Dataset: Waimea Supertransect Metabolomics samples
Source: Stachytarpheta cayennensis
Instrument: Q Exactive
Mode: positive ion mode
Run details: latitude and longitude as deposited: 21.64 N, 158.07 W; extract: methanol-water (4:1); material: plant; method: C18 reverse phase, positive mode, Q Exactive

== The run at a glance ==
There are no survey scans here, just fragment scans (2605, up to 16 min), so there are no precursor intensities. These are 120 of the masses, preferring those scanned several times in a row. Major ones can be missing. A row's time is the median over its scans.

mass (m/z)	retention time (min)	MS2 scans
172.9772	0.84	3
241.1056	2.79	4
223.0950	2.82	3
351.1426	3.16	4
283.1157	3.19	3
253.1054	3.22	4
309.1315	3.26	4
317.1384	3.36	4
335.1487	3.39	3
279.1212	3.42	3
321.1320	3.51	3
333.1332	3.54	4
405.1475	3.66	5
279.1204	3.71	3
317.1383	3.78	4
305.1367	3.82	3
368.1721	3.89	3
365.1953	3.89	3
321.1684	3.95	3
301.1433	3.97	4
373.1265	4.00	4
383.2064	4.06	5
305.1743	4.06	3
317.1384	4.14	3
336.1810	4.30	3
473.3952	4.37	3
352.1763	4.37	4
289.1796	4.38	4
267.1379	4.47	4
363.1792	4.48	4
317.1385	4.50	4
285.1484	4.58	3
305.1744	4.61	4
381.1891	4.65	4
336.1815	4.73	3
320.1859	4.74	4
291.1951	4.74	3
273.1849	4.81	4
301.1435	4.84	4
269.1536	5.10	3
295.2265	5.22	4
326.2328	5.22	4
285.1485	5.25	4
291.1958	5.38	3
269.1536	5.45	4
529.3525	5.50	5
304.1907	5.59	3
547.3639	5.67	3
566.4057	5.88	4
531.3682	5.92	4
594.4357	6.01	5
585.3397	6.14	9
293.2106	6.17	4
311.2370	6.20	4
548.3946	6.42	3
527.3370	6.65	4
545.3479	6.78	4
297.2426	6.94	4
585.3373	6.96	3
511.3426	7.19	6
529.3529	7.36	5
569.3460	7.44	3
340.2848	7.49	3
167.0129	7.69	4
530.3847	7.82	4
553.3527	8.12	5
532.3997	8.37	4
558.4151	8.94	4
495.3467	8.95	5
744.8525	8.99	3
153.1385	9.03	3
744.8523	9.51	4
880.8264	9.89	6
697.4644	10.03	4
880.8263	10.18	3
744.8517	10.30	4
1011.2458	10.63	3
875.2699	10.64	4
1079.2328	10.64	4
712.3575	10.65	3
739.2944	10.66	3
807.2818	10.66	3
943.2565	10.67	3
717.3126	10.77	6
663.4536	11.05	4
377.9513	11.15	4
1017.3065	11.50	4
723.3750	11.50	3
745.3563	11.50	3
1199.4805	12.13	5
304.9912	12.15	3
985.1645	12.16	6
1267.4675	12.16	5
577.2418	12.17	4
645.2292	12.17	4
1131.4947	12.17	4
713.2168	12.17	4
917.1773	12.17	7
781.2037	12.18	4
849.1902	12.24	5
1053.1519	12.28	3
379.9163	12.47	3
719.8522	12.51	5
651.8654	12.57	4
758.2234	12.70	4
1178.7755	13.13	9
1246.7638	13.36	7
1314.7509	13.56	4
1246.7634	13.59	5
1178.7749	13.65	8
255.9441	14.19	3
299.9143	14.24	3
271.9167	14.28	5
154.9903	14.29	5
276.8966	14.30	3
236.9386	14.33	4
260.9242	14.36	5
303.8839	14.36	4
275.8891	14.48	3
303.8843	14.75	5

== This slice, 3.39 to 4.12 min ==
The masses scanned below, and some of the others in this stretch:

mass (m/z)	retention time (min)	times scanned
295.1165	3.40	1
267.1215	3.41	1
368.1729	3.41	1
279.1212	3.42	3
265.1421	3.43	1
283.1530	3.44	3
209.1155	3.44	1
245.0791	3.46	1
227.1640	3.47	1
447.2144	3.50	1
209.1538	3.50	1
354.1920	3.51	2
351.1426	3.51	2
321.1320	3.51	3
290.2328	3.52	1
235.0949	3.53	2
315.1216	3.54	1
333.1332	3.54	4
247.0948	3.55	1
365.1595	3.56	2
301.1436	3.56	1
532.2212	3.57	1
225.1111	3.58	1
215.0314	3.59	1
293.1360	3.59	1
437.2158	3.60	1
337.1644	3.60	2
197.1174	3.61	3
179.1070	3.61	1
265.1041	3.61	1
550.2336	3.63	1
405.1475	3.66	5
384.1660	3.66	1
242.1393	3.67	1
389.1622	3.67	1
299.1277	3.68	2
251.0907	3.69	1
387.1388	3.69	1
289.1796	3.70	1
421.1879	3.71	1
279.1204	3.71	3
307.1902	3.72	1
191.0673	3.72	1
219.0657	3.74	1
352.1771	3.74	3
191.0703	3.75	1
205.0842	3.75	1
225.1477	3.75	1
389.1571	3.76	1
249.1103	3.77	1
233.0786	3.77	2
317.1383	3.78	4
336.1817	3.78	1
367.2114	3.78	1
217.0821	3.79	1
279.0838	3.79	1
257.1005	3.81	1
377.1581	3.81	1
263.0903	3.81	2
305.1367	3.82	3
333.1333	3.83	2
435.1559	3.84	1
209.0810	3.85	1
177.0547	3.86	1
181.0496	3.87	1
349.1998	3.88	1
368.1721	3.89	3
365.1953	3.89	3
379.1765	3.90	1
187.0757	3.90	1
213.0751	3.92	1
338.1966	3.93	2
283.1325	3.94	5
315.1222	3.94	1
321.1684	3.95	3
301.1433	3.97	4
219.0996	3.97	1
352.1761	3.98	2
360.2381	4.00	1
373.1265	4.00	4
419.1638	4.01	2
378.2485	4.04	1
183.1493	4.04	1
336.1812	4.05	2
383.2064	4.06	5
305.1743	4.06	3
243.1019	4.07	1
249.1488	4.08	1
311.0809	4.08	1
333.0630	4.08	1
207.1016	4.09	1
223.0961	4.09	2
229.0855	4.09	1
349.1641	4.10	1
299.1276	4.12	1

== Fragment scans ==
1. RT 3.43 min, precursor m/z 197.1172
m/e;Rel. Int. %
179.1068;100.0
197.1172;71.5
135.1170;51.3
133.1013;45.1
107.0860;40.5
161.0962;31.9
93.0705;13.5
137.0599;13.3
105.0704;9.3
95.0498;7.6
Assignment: [M+H]+ of Loliolide (C11H16O3); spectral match. CC1(C)CC(O)CC2(C)OC(=O)C=C12. Compound class: Organoheterocyclic compounds > Benzofurans.
Assigned peaks: 93.0705 C7H9+; 95.0498 C6H7O+; 105.0704 C8H9+ loss of C3H8O3; 107.0860 C8H11+ loss of C3H6O3; 133.1013 C10H13+ loss of CH2O2 + H2O; 135.1170 C10H15+ loss of CH2O3; 137.0599 C8H9O2+ loss of C3H8O; 161.0962 C11H13O+ loss of 2 H2O; 179.1068 C11H15O2+ loss of H2O; 197.1172 C11H17O3+ precursor

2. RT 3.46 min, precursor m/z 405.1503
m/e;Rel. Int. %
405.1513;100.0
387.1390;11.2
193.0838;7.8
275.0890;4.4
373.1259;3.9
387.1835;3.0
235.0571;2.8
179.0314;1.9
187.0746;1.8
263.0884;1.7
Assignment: Neutral losses: CH4O to 373.1259.

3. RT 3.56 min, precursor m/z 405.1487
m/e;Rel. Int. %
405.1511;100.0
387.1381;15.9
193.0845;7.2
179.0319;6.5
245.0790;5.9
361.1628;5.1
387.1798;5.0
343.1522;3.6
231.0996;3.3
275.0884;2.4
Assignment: Neutral losses: H2O to 387.1381.

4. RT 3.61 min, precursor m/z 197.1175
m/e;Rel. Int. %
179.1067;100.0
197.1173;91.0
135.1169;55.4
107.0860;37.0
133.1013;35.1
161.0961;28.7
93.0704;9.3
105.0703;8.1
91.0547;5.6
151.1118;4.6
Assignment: [M+H]+, C11H16O3, CC1(C)CC(O)CC2(C)OC(=O)C=C12, Loliolide [level 2]. Class: Organoheterocyclic compounds > Benzofurans.
Assigned peaks: 91.0547 C7H7+; 93.0704 C7H9+; 105.0703 C8H9+ loss of C3H8O3; 107.0860 C8H11+ loss of C3H6O3; 133.1013 C10H13+ loss of CH2O2 + H2O; 135.1169 C10H15+ loss of CH2O3; 151.1118 C10H15O+ loss of CH2O2; 161.0961 C11H13O+ loss of 2 H2O; 179.1067 C11H15O2+ loss of H2O; 197.1173 C11H17O3+ precursor

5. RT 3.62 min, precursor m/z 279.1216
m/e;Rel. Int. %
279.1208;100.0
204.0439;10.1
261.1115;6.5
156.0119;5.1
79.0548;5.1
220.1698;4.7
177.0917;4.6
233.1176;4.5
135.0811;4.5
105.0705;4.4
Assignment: Neutral losses: H2O to 261.1115, CH2O2 to 233.1176. Fragments with one fitting formula: 135.0811 C9H11O+, 105.0705 C8H9+, 79.0548 C6H7+.

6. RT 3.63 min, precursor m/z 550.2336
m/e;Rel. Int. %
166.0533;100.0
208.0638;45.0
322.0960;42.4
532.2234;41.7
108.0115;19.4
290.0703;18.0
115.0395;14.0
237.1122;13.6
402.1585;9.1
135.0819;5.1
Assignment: Neutral losses: H2O to 532.2234. Fragments with one fitting formula: 115.0395 C5H7O3+.

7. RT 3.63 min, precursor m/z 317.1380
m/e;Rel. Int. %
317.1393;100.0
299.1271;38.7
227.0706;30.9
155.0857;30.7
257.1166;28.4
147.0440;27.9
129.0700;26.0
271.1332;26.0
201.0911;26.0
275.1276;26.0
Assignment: The ion is C18H21O5+.
Assigned peaks: 129.0700 C10H9+; 147.0440 C9H7O2+; 155.0857 C12H11+; 201.0911 C13H13O2+; 227.0706 C14H11O3+ loss of C4H10O2; 257.1166 C16H17O3+ loss of C2H4O2; 271.1332 C17H19O3+ loss of CH2O2; 275.1276 C16H19O4+ loss of C2H2O; 299.1271 C18H19O4+ loss of H2O; 317.1393 C18H21O5+ precursor

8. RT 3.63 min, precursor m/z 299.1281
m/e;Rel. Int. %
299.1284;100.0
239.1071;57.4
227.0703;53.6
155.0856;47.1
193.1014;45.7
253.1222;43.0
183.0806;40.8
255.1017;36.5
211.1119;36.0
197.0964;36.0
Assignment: The ion is C18H19O4+.
Assigned peaks: 155.0856 C12H11+; 183.0806 C13H11O+; 193.1014 C15H13+; 197.0964 C14H13O+; 211.1119 C15H15O+ loss of C3H4O3; 227.0703 C14H11O3+ loss of C4H8O; 239.1071 C16H15O2+ loss of C2H4O2; 253.1222 C17H17O2+ loss of CH2O2; 255.1017 C16H15O3+ loss of C2H4O; 299.1284 C18H19O4+ precursor

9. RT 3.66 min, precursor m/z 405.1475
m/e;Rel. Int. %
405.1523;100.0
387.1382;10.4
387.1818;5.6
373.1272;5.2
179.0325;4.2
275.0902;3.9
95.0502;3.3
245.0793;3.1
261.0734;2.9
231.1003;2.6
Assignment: Neutral losses: H2O to 387.1382.

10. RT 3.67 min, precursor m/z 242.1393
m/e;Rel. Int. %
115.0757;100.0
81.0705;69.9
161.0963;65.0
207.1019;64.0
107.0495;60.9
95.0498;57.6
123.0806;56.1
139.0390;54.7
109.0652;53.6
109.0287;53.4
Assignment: Tentative composition C12H20NO4+.
Assigned peaks: 81.0705 C6H9+; 95.0498 C6H7O+; 107.0495 C7H7O+; 109.0287 C6H5O2+; 109.0652 C7H9O+; 115.0757 C6H11O2+; 123.0806 C8H11O+; 139.0390 C7H7O3+; 161.0963 C11H13O+; 207.1019 C12H15O3+ loss of H2O + NH3

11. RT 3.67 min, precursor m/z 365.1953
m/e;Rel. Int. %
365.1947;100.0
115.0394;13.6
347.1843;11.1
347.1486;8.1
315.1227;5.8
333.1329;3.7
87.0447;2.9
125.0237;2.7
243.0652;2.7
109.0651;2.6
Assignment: Likely formula C18H30O6 ([M+Na]+, ion C18H30NaO6+).
Assigned peaks: 87.0447 C4H7O2+; 109.0651 C7H9O+; 115.0394 C5H7O3+; 125.0237 C6H5O3+; 347.1843 C18H28NaO5+ loss of H2O; 365.1947 C18H30NaO6+ precursor

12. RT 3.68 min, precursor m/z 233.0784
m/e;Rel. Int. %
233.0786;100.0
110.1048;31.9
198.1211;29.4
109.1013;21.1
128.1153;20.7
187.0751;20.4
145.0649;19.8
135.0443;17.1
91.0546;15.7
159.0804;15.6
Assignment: Tentative composition C11H14NaO4+. This scan alone may not settle the call.
Assigned peaks: 91.0546 C7H7+; 109.1013 C8H13+; 135.0443 C8H7O2+ loss of C3H7NaO2; 145.0649 C10H9O+; 159.0804 C11H11O+; 233.0786 C11H14NaO4+ precursor

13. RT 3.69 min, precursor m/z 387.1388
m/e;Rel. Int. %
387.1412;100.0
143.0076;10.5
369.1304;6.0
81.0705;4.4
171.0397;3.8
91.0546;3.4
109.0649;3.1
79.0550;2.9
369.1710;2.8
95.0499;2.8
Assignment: Formula candidates: C15H20N6NaO5+, score 0.11. Fragments with one fitting formula: 171.0397 C6H7N2O4+, 109.0649 C7H9O+, 95.0499 C6H7O+, 91.0546 C7H7+, 81.0705 C6H9+, 79.0550 C6H7+.

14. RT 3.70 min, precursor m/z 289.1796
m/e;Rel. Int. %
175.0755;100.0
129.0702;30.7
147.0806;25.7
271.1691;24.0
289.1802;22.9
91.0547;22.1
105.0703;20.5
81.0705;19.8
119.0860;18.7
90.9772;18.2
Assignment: The ion is C18H25O3+.
Assigned peaks: 81.0705 C6H9+; 91.0547 C7H7+; 105.0703 C8H9+; 119.0860 C9H11+; 129.0702 C10H9+; 147.0806 C10H11O+; 175.0755 C11H11O2+; 271.1691 C18H23O2+ loss of H2O; 289.1802 C18H25O3+ precursor

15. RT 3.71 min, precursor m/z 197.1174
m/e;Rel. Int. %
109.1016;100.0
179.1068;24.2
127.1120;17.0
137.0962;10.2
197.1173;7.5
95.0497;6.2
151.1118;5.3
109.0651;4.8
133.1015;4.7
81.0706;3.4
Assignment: The ion is C11H17O3+.
Assigned peaks: 95.0497 C6H7O+; 109.0651 C7H9O+ loss of C4H8O2; 109.1016 C8H13+ loss of C3H4O3; 127.1120 C8H15O+ loss of C3H2O2; 133.1015 C10H13+ loss of CH2O2 + H2O; 137.0962 C9H13O+ loss of C2H4O2; 151.1118 C10H15O+ loss of CH2O2; 179.1068 C11H15O2+ loss of H2O; 197.1173 C11H17O3+ precursor

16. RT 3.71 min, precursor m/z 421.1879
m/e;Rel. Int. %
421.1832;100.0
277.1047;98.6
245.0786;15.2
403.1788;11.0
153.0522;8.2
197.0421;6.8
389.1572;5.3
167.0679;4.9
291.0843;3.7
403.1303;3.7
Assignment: Formula candidates: C18H30N4NaO4S+, score 0.08. Neutral losses: H2O to 403.1788.

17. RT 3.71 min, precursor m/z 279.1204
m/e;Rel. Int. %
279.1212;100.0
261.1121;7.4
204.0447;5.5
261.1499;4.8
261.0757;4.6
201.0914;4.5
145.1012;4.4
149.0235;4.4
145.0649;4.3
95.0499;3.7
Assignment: The ion is C13H20NaO5+. Another ion of the same compound would help confirm this.
Assigned peaks: 95.0499 C6H7O+; 145.0649 C10H9O+; 145.1012 C11H13+; 149.0235 C8H5O3+; 201.0914 C13H13O2+; 279.1212 C13H20NaO5+ precursor

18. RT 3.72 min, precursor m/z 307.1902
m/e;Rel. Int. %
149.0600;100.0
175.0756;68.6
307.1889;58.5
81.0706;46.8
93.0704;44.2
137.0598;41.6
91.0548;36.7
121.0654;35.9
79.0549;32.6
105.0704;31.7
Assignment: The ion is C18H27O4+.
Assigned peaks: 79.0549 C6H7+; 81.0706 C6H9+; 91.0548 C7H7+; 93.0704 C7H9+; 105.0704 C8H9+; 121.0654 C8H9O+; 137.0598 C8H9O2+; 149.0600 C9H9O2+; 175.0756 C11H11O2+; 307.1889 C18H27O4+ precursor

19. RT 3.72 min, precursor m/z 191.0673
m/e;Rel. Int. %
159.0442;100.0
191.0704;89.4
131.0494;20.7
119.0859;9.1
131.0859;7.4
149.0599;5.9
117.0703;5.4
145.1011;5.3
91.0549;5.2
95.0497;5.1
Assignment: Likely formula C11H10O3 ([M+H]+, ion C11H11O3+).
Assigned peaks: 91.0549 C7H7+; 95.0497 C6H7O+ loss of C5H4O2; 117.0703 C9H9+ loss of C2H2O3; 119.0859 C9H11+ loss of C2O3; 131.0494 C9H7O+ loss of C2H4O2; 149.0599 C9H9O2+ loss of C2H2O; 159.0442 C10H7O2+ loss of CH4O; 191.0704 C11H11O3+ precursor

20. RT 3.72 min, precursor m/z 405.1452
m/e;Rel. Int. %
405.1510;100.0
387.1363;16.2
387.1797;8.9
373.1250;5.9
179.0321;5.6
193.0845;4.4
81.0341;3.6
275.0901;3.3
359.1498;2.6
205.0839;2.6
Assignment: Neutral losses: H2O to 387.1363. Fragments with one fitting formula: 81.0341 C5H5O+.

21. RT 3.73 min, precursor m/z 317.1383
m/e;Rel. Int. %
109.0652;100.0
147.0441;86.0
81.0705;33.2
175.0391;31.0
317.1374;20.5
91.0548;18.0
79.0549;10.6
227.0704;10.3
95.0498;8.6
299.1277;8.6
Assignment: The ion is C18H21O5+.
Assigned peaks: 79.0549 C6H7+; 81.0705 C6H9+; 91.0548 C7H7+; 95.0498 C6H7O+; 109.0652 C7H9O+; 147.0441 C9H7O2+; 175.0391 C10H7O3+; 227.0704 C14H11O3+ loss of C4H10O2; 299.1277 C18H19O4+ loss of H2O; 317.1374 C18H21O5+ precursor

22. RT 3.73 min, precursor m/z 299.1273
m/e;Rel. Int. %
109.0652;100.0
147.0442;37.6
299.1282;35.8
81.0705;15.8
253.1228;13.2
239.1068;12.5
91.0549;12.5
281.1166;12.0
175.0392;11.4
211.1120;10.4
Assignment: Tentative composition C18H19O4+.
Assigned peaks: 81.0705 C6H9+; 91.0549 C7H7+; 109.0652 C7H9O+; 147.0442 C9H7O2+; 175.0392 C10H7O3+; 211.1120 C15H15O+ loss of C3H4O3; 239.1068 C16H15O2+ loss of C2H4O2; 253.1228 C17H17O2+ loss of CH2O2; 281.1166 C18H17O3+ loss of H2O; 299.1282 C18H19O4+ precursor

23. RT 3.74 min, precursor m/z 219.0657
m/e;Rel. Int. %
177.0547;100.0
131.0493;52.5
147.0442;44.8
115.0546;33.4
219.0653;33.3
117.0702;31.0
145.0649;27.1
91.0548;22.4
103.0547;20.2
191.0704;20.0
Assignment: The ion is C12H11O4+.
Assigned peaks: 91.0548 C7H7+; 103.0547 C8H7+; 115.0546 C9H7+; 117.0702 C9H9+; 131.0493 C9H7O+ loss of C3H4O3; 145.0649 C10H9O+ loss of C2H2O3; 147.0442 C9H7O2+ loss of C3H4O2; 177.0547 C10H9O3+ loss of C2H2O; 191.0704 C11H11O3+ loss of CO; 219.0653 C12H11O4+ precursor

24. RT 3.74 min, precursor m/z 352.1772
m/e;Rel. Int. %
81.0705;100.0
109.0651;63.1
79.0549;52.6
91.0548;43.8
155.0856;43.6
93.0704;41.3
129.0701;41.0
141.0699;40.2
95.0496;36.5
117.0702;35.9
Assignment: Fragments with one fitting formula: 155.0856 C12H11+, 141.0699 C11H9+, 129.0701 C10H9+, 117.0702 C9H9+, 109.0651 C7H9O+, 95.0496 C6H7O+, 93.0704 C7H9+, 91.0548 C7H7+, 81.0705 C6H9+, 79.0549 C6H7+.

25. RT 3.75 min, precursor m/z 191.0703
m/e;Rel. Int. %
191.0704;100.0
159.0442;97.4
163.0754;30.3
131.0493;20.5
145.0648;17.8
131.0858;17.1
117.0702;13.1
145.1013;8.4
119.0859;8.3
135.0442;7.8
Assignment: The ion is C11H11O3+.
Assigned peaks: 117.0702 C9H9+ loss of C2H2O3; 119.0859 C9H11+ loss of C2O3; 131.0493 C9H7O+ loss of C2H4O2; 135.0442 C8H7O2+ loss of C3H4O; 145.0648 C10H9O+ loss of CH2O2; 159.0442 C10H7O2+ loss of CH4O; 163.0754 C10H11O2+ loss of CO; 191.0704 C11H11O3+ precursor

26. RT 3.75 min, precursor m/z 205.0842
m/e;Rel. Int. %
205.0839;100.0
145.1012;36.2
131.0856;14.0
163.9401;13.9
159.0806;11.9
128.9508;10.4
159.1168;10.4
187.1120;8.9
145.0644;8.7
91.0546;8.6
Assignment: Tentative composition C10H14NaO3+.

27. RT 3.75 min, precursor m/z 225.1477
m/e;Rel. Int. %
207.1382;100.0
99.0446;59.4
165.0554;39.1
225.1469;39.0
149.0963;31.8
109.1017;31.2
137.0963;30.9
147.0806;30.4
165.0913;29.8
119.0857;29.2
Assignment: Likely formula C13H20O3 ([M+H]+, ion C13H21O3+).
Assigned peaks: 99.0446 C5H7O2+; 109.1017 C8H13+; 119.0857 C9H11+; 137.0963 C9H13O+ loss of C4H8O2; 147.0806 C10H11O+; 149.0963 C10H13O+ loss of C3H8O2; 165.0913 C10H13O2+ loss of C3H8O; 207.1382 C13H19O2+ loss of H2O; 225.1469 C13H21O3+ precursor

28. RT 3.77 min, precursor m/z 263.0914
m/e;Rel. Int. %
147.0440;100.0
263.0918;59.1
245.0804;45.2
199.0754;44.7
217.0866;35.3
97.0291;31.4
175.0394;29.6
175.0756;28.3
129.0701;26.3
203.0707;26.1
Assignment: The ion is C14H15O5+.
Assigned peaks: 97.0291 C5H5O2+; 129.0701 C10H9+; 147.0440 C9H7O2+; 175.0394 C10H7O3+ loss of C4H8O2; 175.0756 C11H11O2+ loss of C3H4O3; 199.0754 C13H11O2+ loss of CH2O2 + H2O; 203.0707 C12H11O3+ loss of C2H4O2; 217.0866 C13H13O3+ loss of CH2O2; 245.0804 C14H13O4+ loss of H2O; 263.0918 C14H15O5+ precursor

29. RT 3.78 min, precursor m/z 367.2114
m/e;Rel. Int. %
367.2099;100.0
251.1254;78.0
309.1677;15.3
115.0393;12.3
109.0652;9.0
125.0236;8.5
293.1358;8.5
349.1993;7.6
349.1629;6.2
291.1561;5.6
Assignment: Fragments with one fitting formula: 125.0236 C6H5O3+, 115.0393 C5H7O3+, 109.0652 C7H9O+.

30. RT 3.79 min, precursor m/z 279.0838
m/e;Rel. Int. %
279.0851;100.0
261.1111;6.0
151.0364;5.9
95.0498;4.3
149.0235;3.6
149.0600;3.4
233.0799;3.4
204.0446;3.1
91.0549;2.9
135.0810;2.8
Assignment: Tentative composition C12H16NaO6+.
Assigned peaks: 91.0549 C7H7+; 95.0498 C6H7O+; 135.0810 C9H11O+; 149.0235 C8H5O3+; 149.0600 C9H9O2+; 151.0364 C6H8NaO3+; 233.0799 C11H14NaO4+ loss of CH2O2; 279.0851 C12H16NaO6+ precursor

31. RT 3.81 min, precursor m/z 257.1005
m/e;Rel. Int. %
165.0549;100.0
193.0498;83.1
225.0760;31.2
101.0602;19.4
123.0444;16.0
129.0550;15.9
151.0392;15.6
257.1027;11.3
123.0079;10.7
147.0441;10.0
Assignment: Likely formula C12H16O6 ([M+H]+, ion C12H17O6+).
Assigned peaks: 101.0602 C5H9O2+; 123.0444 C7H7O2+; 129.0550 C6H9O3+; 147.0441 C9H7O2+; 151.0392 C8H7O3+; 165.0549 C9H9O3+ loss of C3H8O3; 193.0498 C10H9O4+; 225.0760 C11H13O5+ loss of CH4O; 257.1027 C12H17O6+ precursor

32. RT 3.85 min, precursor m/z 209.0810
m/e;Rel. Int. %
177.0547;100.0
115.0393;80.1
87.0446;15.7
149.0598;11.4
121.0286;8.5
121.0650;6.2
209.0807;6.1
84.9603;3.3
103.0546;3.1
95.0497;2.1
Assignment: The ion is C11H13O4+.
Assigned peaks: 87.0446 C4H7O2+; 115.0393 C5H7O3+ loss of C6H6O; 121.0286 C7H5O2+ loss of C4H8O2; 121.0650 C8H9O+ loss of C3H4O3; 149.0598 C9H9O2+ loss of C2H4O2; 177.0547 C10H9O3+ loss of CH4O; 209.0807 C11H13O4+ precursor

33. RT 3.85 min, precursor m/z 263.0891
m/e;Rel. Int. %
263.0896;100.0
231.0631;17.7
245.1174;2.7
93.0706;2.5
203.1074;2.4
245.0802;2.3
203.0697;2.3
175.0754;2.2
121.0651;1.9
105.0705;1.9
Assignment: Likely formula C12H16O5 ([M+Na]+, ion C12H16NaO5+).
Assigned peaks: 93.0706 C7H9+; 105.0705 C8H9+; 121.0651 C8H9O+; 175.0754 C11H11O2+; 203.0697 C12H11O3+; 231.0631 C11H12NaO4+ loss of CH4O; 263.0896 C12H16NaO5+ precursor

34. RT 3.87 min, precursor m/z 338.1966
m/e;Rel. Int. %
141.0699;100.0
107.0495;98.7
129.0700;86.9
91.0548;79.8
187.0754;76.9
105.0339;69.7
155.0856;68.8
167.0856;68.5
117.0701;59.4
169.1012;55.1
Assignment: Likely formula C18H24O5 ([M+NH4]+, ion C18H28NO5+).
Assigned peaks: 91.0548 C7H7+; 105.0339 C7H5O+; 107.0495 C7H7O+; 117.0701 C9H9+; 129.0700 C10H9+; 141.0699 C11H9+; 155.0856 C12H11+; 167.0856 C13H11+; 169.1012 C13H13+

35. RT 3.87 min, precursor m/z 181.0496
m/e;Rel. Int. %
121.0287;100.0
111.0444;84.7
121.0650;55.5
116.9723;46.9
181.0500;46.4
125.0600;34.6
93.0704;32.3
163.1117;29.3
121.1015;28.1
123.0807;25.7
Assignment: The ion is C9H9O4+.
Assigned peaks: 93.0704 C7H9+ loss of C2O4; 111.0444 C6H7O2+ loss of C3H2O2; 121.0287 C7H5O2+ loss of C2H4O2; 125.0600 C7H9O2+ loss of C2O2; 181.0500 C9H9O4+ precursor

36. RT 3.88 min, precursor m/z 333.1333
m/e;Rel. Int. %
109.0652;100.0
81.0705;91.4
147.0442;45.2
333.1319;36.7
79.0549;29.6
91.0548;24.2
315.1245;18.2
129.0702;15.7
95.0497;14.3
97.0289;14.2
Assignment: The ion is C18H21O6+.
Assigned peaks: 79.0549 C6H7+; 81.0705 C6H9+; 91.0548 C7H7+; 95.0497 C6H7O+; 97.0289 C5H5O2+; 109.0652 C7H9O+; 129.0702 C10H9+; 147.0442 C9H7O2+; 315.1245 C18H19O5+ loss of H2O; 333.1319 C18H21O6+ precursor

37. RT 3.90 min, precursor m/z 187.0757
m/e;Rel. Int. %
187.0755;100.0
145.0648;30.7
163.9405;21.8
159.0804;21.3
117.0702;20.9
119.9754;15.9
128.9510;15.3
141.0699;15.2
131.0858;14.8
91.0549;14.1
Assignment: The ion is C12H11O2+.
Assigned peaks: 91.0549 C7H7+ loss of C5H4O2; 117.0702 C9H9+ loss of C3H2O2; 131.0858 C10H11+ loss of C2O2; 141.0699 C11H9+ loss of CH2O2; 145.0648 C10H9O+ loss of C2H2O; 159.0804 C11H11O+ loss of CO; 187.0755 C12H11O2+ precursor

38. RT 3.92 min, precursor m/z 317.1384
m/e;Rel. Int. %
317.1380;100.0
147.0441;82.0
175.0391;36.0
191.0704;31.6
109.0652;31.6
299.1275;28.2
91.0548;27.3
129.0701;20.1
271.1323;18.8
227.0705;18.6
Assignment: The ion is C18H21O5+.
Assigned peaks: 91.0548 C7H7+; 109.0652 C7H9O+; 129.0701 C10H9+; 147.0441 C9H7O2+; 175.0391 C10H7O3+; 191.0704 C11H11O3+; 227.0705 C14H11O3+ loss of C4H10O2; 271.1323 C17H19O3+ loss of CH2O2; 299.1275 C18H19O4+ loss of H2O; 317.1380 C18H21O5+ precursor

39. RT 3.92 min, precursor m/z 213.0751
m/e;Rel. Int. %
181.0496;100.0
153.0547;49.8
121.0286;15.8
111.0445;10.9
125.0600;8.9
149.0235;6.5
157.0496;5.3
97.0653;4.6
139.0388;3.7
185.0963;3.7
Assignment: Level 3: related to the [M+H]+ ion of 2,6-Dimethoxy-4-methylphenol, COc1cc(C)cc(OC)c1O, with +CO2 (+43.9898 Da). 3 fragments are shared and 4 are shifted. So [M+H]+ of C10H12O5. Treat the relationship as a lead only.
Assigned peaks: 111.0445 C6H7O2+; 125.0600 C7H9O2+ loss of C3H4O3; 139.0388 C7H7O3+ loss of C3H6O2; 153.0547 C8H9O3+ loss of C2H4O2; 181.0496 C9H9O4+ loss of CH4O

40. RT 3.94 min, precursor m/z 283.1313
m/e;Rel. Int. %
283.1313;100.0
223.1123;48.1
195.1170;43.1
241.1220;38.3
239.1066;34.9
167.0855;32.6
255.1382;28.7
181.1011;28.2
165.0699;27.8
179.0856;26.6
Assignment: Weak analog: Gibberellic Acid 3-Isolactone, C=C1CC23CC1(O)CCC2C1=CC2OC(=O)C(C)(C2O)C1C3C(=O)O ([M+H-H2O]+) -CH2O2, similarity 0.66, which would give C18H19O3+. Neutral losses: C2H2O to 241.1220.

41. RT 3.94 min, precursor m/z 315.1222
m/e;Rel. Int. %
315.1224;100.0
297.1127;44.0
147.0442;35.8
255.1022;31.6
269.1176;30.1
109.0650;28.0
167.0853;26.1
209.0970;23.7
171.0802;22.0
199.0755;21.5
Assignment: The ion is C18H19O5+.
Assigned peaks: 109.0650 C7H9O+; 147.0442 C9H7O2+; 167.0853 C13H11+; 171.0802 C12H11O+; 199.0755 C13H11O2+; 209.0970 C15H13O+; 255.1022 C16H15O3+ loss of C2H4O2; 269.1176 C17H17O3+ loss of CH2O2; 297.1127 C18H17O4+ loss of H2O; 315.1224 C18H19O5+ precursor

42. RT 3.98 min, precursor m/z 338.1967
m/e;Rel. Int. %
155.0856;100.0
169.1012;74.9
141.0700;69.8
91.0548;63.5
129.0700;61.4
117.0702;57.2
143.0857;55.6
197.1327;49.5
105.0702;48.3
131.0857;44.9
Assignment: Level 3: related to the [M+NH4]+ ion of Inulicin, C=C1C(=O)OC2CC(C)=C(C(C)CCCOC(C)=O)C(O)C12, with +C (+12.0000 Da). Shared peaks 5, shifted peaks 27. Ion C18H28NO5+, neutral C18H24O5. The formula is firmer than the structure.
Assigned peaks: 91.0548 C7H7+; 105.0702 C8H9+; 117.0702 C9H9+; 129.0700 C10H9+; 131.0857 C10H11+; 141.0700 C11H9+; 143.0857 C11H11+; 155.0856 C12H11+; 169.1012 C13H13+; 197.1327 C15H17+

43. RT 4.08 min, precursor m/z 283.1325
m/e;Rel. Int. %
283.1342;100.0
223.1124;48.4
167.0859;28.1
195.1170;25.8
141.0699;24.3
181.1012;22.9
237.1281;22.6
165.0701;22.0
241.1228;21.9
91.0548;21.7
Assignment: The ion is C18H19O3+.
Assigned peaks: 91.0548 C7H7+; 141.0699 C11H9+; 165.0701 C13H9+; 167.0859 C13H11+; 181.1012 C14H13+; 195.1170 C15H15+ loss of C3H4O3; 223.1124 C16H15O+ loss of C2H4O2; 237.1281 C17H17O+ loss of CH2O2; 241.1228 C16H17O2+ loss of C2H2O; 283.1342 C18H19O3+ precursor

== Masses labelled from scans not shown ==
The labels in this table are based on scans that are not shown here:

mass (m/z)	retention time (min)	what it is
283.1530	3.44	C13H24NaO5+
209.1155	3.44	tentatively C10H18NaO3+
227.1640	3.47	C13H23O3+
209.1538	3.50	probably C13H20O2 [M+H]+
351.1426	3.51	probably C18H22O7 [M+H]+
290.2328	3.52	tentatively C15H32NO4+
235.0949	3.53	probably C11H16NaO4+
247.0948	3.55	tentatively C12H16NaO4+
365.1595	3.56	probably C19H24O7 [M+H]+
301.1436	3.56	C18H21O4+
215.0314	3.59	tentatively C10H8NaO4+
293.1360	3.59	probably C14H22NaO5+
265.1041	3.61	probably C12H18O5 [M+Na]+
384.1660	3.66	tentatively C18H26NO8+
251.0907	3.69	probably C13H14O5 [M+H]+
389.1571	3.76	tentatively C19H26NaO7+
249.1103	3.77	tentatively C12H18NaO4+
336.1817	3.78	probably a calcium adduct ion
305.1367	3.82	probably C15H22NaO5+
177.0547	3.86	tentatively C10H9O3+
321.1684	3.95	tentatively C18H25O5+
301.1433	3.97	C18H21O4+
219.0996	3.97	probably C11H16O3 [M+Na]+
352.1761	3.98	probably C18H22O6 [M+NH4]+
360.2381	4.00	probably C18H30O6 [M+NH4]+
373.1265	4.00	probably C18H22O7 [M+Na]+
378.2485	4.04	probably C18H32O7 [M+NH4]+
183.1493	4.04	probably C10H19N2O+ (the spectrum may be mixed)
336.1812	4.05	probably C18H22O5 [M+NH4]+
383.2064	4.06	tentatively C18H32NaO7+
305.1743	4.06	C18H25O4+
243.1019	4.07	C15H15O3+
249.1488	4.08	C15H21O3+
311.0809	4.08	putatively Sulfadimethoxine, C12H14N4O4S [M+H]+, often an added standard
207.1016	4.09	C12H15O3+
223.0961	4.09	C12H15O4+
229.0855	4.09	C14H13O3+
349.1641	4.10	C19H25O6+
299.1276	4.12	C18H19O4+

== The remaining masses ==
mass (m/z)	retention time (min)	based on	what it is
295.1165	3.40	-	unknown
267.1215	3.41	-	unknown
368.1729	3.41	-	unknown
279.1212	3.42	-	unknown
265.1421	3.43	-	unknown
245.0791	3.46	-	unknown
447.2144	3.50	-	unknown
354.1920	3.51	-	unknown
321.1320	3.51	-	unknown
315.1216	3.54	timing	probably [M+H-2H2O]+ of the molecule that gives 351.1426 (C18H22O7)
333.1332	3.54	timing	probably [M+H-H2O]+ of the molecule that gives 351.1426 (C18H22O7)
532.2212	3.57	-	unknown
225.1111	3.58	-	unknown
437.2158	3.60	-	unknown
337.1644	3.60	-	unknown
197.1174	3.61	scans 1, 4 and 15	putatively Loliolide, C11H16O3 [M+H]+
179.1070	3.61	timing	probably [M+H-H2O]+ of the molecule that gives 197.1174 (putatively Loliolide)
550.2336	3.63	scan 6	unknown
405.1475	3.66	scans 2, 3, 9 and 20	unknown
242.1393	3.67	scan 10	tentatively C12H20NO4+
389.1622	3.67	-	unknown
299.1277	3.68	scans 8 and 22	C18H19O4+
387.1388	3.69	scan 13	unknown
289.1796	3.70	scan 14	C18H25O3+
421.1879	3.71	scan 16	unknown
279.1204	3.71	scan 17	probably C13H20NaO5+
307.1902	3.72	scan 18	C18H27O4+
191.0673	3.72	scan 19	probably C11H10O3 [M+H]+
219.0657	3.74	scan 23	C12H11O4+
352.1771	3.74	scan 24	unknown
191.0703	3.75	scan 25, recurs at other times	C11H11O3+ (perhaps background, or a peak's tail)
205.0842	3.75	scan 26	tentatively C10H14NaO3+
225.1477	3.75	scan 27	probably C13H20O3 [M+H]+
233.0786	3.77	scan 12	tentatively C11H14NaO4+
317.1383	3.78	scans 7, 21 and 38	C18H21O5+
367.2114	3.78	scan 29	unknown
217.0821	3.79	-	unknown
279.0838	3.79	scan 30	tentatively C12H16NaO6+
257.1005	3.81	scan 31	probably C12H16O6 [M+H]+
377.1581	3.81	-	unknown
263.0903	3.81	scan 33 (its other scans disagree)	probably C12H16O5 [M+Na]+
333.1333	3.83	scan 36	C18H21O6+
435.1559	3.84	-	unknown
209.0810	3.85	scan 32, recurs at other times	C11H13O4+ (perhaps background, or a peak's tail)
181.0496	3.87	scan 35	C9H9O4+
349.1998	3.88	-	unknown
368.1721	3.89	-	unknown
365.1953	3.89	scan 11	probably C18H30O6 [M+Na]+
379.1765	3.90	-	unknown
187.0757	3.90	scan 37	C12H11O2+
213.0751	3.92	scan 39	probably C10H12O5 [M+H]+
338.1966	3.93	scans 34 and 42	probably C18H24O5 [M+NH4]+
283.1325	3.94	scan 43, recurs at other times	C18H19O3+ (perhaps background, or a peak's tail)
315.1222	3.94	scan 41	C18H19O5+
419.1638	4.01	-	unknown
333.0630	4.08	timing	probably [M+Na]+ of the molecule that gives 311.0809 (putatively Sulfadimethoxine), often an added standard

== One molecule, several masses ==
- At 3.51 min, 3 masses probably come from one molecule, C18H22O7: 351.1426 [M+H]+, 333.1332 [M+H-H2O]+ and 315.1216 [M+H-2H2O]+.
- At 3.61 min, 2 masses probably come from one molecule, putatively Loliolide (C11H16O3): 197.1174 [M+H]+ and 179.1070 [M+H-H2O]+.
- At 4.08 min, 2 masses probably come from one molecule, putatively Sulfadimethoxine (C12H14N4O4S), often an added standard: 311.0809 [M+H]+ and 333.0630 [M+Na]+.